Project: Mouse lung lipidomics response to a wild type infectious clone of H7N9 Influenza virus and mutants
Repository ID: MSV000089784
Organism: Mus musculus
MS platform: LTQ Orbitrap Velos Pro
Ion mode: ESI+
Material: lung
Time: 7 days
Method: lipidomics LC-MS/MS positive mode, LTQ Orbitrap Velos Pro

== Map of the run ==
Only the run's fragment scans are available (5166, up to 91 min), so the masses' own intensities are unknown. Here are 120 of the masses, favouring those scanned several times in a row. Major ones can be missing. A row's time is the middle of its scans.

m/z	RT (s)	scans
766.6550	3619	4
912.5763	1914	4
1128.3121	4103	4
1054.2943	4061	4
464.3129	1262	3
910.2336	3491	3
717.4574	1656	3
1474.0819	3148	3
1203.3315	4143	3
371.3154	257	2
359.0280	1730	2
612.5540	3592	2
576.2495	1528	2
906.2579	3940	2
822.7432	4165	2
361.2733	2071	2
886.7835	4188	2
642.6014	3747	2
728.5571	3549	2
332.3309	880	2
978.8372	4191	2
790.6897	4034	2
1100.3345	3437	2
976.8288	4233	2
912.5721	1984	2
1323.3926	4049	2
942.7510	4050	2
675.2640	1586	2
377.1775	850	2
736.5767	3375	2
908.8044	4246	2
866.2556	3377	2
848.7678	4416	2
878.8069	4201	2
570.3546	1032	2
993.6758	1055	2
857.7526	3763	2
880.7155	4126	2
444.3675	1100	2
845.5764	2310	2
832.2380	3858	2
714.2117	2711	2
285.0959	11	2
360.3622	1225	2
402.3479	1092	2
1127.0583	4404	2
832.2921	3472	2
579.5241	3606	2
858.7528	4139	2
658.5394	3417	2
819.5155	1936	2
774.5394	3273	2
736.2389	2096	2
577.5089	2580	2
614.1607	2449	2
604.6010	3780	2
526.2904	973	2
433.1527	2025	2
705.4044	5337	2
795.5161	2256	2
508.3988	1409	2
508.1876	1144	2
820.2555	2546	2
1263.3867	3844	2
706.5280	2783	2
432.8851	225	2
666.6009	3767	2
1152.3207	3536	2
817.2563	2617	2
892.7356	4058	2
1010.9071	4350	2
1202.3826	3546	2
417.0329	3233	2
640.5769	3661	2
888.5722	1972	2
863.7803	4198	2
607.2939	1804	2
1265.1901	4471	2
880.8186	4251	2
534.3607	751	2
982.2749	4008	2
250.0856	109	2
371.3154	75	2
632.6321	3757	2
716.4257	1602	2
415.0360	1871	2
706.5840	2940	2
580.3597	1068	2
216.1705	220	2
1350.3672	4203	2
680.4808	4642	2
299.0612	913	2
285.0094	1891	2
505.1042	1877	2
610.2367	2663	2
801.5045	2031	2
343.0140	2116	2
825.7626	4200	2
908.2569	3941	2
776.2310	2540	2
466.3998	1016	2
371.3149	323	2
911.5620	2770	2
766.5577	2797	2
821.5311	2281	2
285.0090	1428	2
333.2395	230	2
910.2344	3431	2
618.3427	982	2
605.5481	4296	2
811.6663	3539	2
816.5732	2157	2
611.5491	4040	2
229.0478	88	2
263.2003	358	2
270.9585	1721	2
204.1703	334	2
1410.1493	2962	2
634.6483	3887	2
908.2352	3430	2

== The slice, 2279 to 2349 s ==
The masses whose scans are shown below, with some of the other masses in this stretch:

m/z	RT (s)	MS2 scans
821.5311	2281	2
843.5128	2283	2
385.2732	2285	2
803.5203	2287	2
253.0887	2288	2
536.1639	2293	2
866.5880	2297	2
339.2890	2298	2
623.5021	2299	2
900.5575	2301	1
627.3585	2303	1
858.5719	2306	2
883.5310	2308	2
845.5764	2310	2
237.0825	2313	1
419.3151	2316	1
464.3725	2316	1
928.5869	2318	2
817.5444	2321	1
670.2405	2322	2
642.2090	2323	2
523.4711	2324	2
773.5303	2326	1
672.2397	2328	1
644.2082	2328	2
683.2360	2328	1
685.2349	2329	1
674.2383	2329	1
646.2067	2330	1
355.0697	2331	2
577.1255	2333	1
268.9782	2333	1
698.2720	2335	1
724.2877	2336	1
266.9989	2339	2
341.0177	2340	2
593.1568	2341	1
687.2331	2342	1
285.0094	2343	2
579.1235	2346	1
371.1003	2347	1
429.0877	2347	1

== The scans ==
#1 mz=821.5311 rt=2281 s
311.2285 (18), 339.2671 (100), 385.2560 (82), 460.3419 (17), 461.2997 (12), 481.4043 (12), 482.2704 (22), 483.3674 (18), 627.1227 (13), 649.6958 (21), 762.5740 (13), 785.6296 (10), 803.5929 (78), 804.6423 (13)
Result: Tentative composition C46H78O10P+. This scan alone may not settle the call.

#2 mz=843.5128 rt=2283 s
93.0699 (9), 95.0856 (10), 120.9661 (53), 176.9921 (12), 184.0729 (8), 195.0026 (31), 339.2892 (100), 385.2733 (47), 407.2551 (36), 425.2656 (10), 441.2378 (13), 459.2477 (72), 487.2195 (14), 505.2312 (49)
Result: C46H77NaO10P+; most likely C46H77O10P as [M+Na]+. No structure assigned. Class: Glycerophospholipids.
Fragment ions:
  93.0699 = C7H9+
  95.0856 = C7H11+
  176.9921 = C3H7NaO5P+
  195.0026 = C3H9NaO6P+
  339.2892 = C21H39O3+
  385.2733 = C25H37O3+
  459.2477 = C21H41NaO7P+
  487.2195 = C25H37NaO6P+
  505.2312 = C25H39NaO7P+

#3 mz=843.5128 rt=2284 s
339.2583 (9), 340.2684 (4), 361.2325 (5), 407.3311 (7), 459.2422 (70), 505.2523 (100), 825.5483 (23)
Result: Tentative composition C46H77NaO10P+.
Fragment ions:
  407.3311 = C29H43O+
  505.2523 = C22H43NaO9P+

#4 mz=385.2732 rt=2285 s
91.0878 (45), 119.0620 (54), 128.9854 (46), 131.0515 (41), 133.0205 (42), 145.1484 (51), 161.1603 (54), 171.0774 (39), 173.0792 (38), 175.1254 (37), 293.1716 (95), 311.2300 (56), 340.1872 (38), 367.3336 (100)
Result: The ion is C25H37O3+. This scan alone may not settle the call. Much of the strong signal is not assigned to this ion.

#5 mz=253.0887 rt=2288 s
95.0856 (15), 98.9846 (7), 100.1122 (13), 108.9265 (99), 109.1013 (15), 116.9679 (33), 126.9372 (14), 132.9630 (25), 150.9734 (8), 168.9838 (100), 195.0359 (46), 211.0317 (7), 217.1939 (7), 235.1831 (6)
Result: Fragments with one fitting formula: 109.1013 C8H13+, 95.0856 C7H11+.

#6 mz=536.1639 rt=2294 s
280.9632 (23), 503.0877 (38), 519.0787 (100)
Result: Likely siloxane background ion. This scan alone may not settle the call.

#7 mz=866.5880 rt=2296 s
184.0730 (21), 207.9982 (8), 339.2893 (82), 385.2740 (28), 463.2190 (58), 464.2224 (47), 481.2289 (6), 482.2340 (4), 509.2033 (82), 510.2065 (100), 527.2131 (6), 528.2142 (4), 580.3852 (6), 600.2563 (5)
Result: Tentative composition C48H85NO10P+.

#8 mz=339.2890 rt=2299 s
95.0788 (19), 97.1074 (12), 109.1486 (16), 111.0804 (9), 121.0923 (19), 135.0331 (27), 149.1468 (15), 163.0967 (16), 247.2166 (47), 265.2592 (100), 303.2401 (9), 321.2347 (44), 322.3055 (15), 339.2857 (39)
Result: The ion is C21H39O3+. This scan alone may not settle the call. Much of the strong signal is not assigned to this ion.

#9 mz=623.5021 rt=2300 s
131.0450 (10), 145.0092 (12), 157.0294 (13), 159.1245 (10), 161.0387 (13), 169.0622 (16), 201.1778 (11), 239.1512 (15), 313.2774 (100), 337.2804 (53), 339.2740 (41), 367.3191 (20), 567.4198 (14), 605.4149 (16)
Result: The ion is C41H67O4+. This scan alone may not settle the call. Much of the strong signal is not assigned to this ion.

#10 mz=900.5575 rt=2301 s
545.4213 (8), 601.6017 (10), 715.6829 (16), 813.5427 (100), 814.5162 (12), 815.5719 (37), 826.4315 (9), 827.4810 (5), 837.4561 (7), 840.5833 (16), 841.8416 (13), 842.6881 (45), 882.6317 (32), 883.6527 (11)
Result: Tentative composition C47H83NO13P+. This ion alone may not settle the call.

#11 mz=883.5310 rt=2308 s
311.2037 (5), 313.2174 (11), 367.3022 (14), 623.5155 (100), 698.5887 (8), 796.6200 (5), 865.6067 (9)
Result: Likely the lipid PI 38:6 (C47H79O13P, [M+H]+). This scan alone may not settle the call.
Fragment ions:
  313.2174 = C21H29O2+

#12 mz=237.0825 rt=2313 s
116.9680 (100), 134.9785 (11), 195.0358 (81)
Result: Likely inorganic or metal-containing ion.

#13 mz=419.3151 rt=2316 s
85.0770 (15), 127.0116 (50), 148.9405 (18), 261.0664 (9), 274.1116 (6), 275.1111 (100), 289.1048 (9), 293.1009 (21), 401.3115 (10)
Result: Tentative composition C26H43O4+. This scan alone may not settle the call. Much of the strong signal is not assigned to this ion.

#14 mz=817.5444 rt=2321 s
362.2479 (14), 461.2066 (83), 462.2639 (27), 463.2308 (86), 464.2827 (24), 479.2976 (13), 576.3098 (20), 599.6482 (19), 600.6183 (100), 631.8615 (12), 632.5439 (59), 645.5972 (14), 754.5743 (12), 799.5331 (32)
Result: C48H73N4O7+; most likely C48H69N3O7 as [M+NH4]+. No structure assigned. This ion alone may not settle the call.
Fragment ions:
  362.2479 = C25H32NO+
  461.2066 = C27H29N2O5+
  462.2639 = C29H36NO4+
  463.2308 = C23H33N3O7+•
  464.2827 = C32H36N2O+•
  479.2976 = C25H41N3O6+•
  576.3098 = C35H44O7+•
  799.5331 = C48H71N4O6+ loss of H2O

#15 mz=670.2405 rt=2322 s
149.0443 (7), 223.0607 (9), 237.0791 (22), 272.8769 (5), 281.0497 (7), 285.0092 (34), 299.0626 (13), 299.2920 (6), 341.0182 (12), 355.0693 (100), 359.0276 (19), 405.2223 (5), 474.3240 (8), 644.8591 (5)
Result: Likely siloxane background ion.

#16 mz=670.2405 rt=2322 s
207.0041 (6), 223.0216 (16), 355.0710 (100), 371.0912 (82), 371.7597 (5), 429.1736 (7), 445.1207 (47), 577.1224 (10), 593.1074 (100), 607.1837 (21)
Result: Likely siloxane background ion. This scan alone may not settle the call.

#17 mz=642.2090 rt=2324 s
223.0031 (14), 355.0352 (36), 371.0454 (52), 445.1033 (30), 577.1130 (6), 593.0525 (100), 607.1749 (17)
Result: Likely siloxane background ion. This scan alone may not settle the call.

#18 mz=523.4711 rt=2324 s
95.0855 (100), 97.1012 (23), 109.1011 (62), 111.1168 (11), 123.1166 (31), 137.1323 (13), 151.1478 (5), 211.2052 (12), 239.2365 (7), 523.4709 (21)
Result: Tentative composition C33H63O4+.
Fragment ions:
  95.0855 = C7H11+
  97.1012 = C7H13+
  109.1011 = C8H13+
  111.1168 = C8H15+
  123.1166 = C9H15+
  137.1323 = C10H17+
  151.1478 = C11H19+
  211.2052 = C14H27O+
  239.2365 = C16H31O+
  523.4709 = C33H63O4+ precursor

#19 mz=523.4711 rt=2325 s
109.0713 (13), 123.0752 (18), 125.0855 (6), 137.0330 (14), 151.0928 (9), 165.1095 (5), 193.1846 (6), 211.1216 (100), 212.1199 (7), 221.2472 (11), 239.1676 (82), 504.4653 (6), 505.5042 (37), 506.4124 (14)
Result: The ion is C33H63O4+. This scan alone may not settle the call.

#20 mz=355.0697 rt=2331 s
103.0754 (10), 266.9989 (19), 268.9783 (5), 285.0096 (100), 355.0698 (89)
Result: Likely siloxane background ion.

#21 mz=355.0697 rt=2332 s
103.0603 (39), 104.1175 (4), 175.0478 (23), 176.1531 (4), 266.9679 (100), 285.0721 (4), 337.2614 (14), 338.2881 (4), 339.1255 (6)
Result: Likely siloxane background ion. This scan alone may not settle the call.

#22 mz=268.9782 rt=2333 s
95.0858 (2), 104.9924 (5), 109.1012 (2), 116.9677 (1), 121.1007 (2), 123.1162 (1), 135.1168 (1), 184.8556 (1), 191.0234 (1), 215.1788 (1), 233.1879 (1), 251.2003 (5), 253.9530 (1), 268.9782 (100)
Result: Unknown.

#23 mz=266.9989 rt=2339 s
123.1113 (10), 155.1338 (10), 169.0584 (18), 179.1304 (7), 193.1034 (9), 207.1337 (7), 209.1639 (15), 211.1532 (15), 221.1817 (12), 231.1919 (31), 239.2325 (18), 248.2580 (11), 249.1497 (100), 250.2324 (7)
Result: Likely inorganic or metal-containing ion. This scan alone may not settle the call.

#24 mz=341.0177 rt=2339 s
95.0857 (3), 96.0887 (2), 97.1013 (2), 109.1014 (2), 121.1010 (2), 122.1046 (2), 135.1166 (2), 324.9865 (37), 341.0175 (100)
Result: Fragments with one fitting formula: 109.1014 C8H13+, 97.1013 C7H13+, 95.0857 C7H11+. Candidate ion formulas, none certain: C10H15O9P2+, score 0.36.

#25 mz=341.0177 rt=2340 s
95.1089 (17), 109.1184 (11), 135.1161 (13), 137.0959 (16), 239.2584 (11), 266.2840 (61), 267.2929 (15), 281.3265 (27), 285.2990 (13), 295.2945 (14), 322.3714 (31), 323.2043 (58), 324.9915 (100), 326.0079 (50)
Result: Fragments with one fitting formula: 137.0959 C9H13O+, 135.1161 C10H15+.

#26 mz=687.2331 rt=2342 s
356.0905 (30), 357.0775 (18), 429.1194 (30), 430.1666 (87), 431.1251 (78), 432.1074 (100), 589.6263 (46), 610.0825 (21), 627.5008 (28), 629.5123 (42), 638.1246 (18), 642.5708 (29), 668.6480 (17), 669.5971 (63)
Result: Candidate ion formulas, none certain: C35H38F3N2O7S+, score 0.28.

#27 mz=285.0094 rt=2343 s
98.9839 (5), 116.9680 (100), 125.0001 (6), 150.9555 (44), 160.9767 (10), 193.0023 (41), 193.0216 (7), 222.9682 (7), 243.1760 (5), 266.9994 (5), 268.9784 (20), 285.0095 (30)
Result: Likely inorganic or metal-containing ion.

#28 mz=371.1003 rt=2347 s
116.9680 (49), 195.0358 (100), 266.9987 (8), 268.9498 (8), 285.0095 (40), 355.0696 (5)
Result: Likely siloxane background ion. This scan alone may not settle the call.

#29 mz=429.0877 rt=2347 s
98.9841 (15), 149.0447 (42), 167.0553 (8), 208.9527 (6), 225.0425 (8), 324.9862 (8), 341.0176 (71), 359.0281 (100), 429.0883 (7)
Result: Likely siloxane background ion.

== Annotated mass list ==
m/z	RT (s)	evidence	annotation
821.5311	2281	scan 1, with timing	probably [M+H]+ of the molecule that gives 843.5128 (C46H77O10P)
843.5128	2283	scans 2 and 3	probably C46H77O10P [M+Na]+
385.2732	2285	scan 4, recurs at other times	probably C25H37O3+ (the spectrum may be mixed) (perhaps background, or a peak's tail)
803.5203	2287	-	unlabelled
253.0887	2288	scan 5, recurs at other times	unlabelled (perhaps background, or a peak's tail)
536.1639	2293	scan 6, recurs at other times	probably a siloxane background ion (perhaps background, or a peak's tail)
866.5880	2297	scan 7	tentatively C48H85NO10P+
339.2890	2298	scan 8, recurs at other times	probably C21H39O3+ (the spectrum may be mixed) (perhaps background, or a peak's tail)
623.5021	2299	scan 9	probably C41H67O4+ (the spectrum may be mixed)
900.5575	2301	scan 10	tentatively C47H83NO13P+
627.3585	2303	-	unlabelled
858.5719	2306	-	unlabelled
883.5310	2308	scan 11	likely PI 38:6, C47H79O13P [M+H]+
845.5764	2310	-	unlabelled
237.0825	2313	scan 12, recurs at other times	probably an inorganic or metal-containing ion (perhaps background, or a peak's tail)
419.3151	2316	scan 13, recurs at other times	tentatively C26H43O4+ (the spectrum may be mixed) (perhaps background, or a peak's tail)
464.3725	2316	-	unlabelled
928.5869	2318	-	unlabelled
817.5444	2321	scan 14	probably C48H69N3O7 [M+NH4]+
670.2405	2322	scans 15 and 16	probably a siloxane background ion
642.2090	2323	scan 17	probably a siloxane background ion
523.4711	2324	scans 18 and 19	tentatively C33H63O4+
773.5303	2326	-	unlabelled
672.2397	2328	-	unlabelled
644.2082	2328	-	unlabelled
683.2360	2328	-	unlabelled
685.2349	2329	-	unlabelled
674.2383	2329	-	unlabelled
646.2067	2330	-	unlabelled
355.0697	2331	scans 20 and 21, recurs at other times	probably a siloxane background ion (perhaps background, or a peak's tail)
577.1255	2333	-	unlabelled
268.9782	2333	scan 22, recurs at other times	unlabelled (perhaps background, or a peak's tail)
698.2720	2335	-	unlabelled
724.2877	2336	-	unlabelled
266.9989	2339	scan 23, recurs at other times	probably an inorganic or metal-containing ion (perhaps background, or a peak's tail)
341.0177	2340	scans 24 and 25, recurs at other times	unlabelled (perhaps background, or a peak's tail)
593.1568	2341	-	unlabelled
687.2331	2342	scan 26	unlabelled
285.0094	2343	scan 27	probably an inorganic or metal-containing ion
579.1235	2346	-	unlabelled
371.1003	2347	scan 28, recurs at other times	probably a siloxane background ion (perhaps background, or a peak's tail)
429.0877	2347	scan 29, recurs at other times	probably a siloxane background ion (perhaps background, or a peak's tail)

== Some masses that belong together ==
- At 2283 s, 2 masses probably come from one molecule, C46H77O10P: 843.5128 [M+Na]+ and 821.5311 [M+H]+.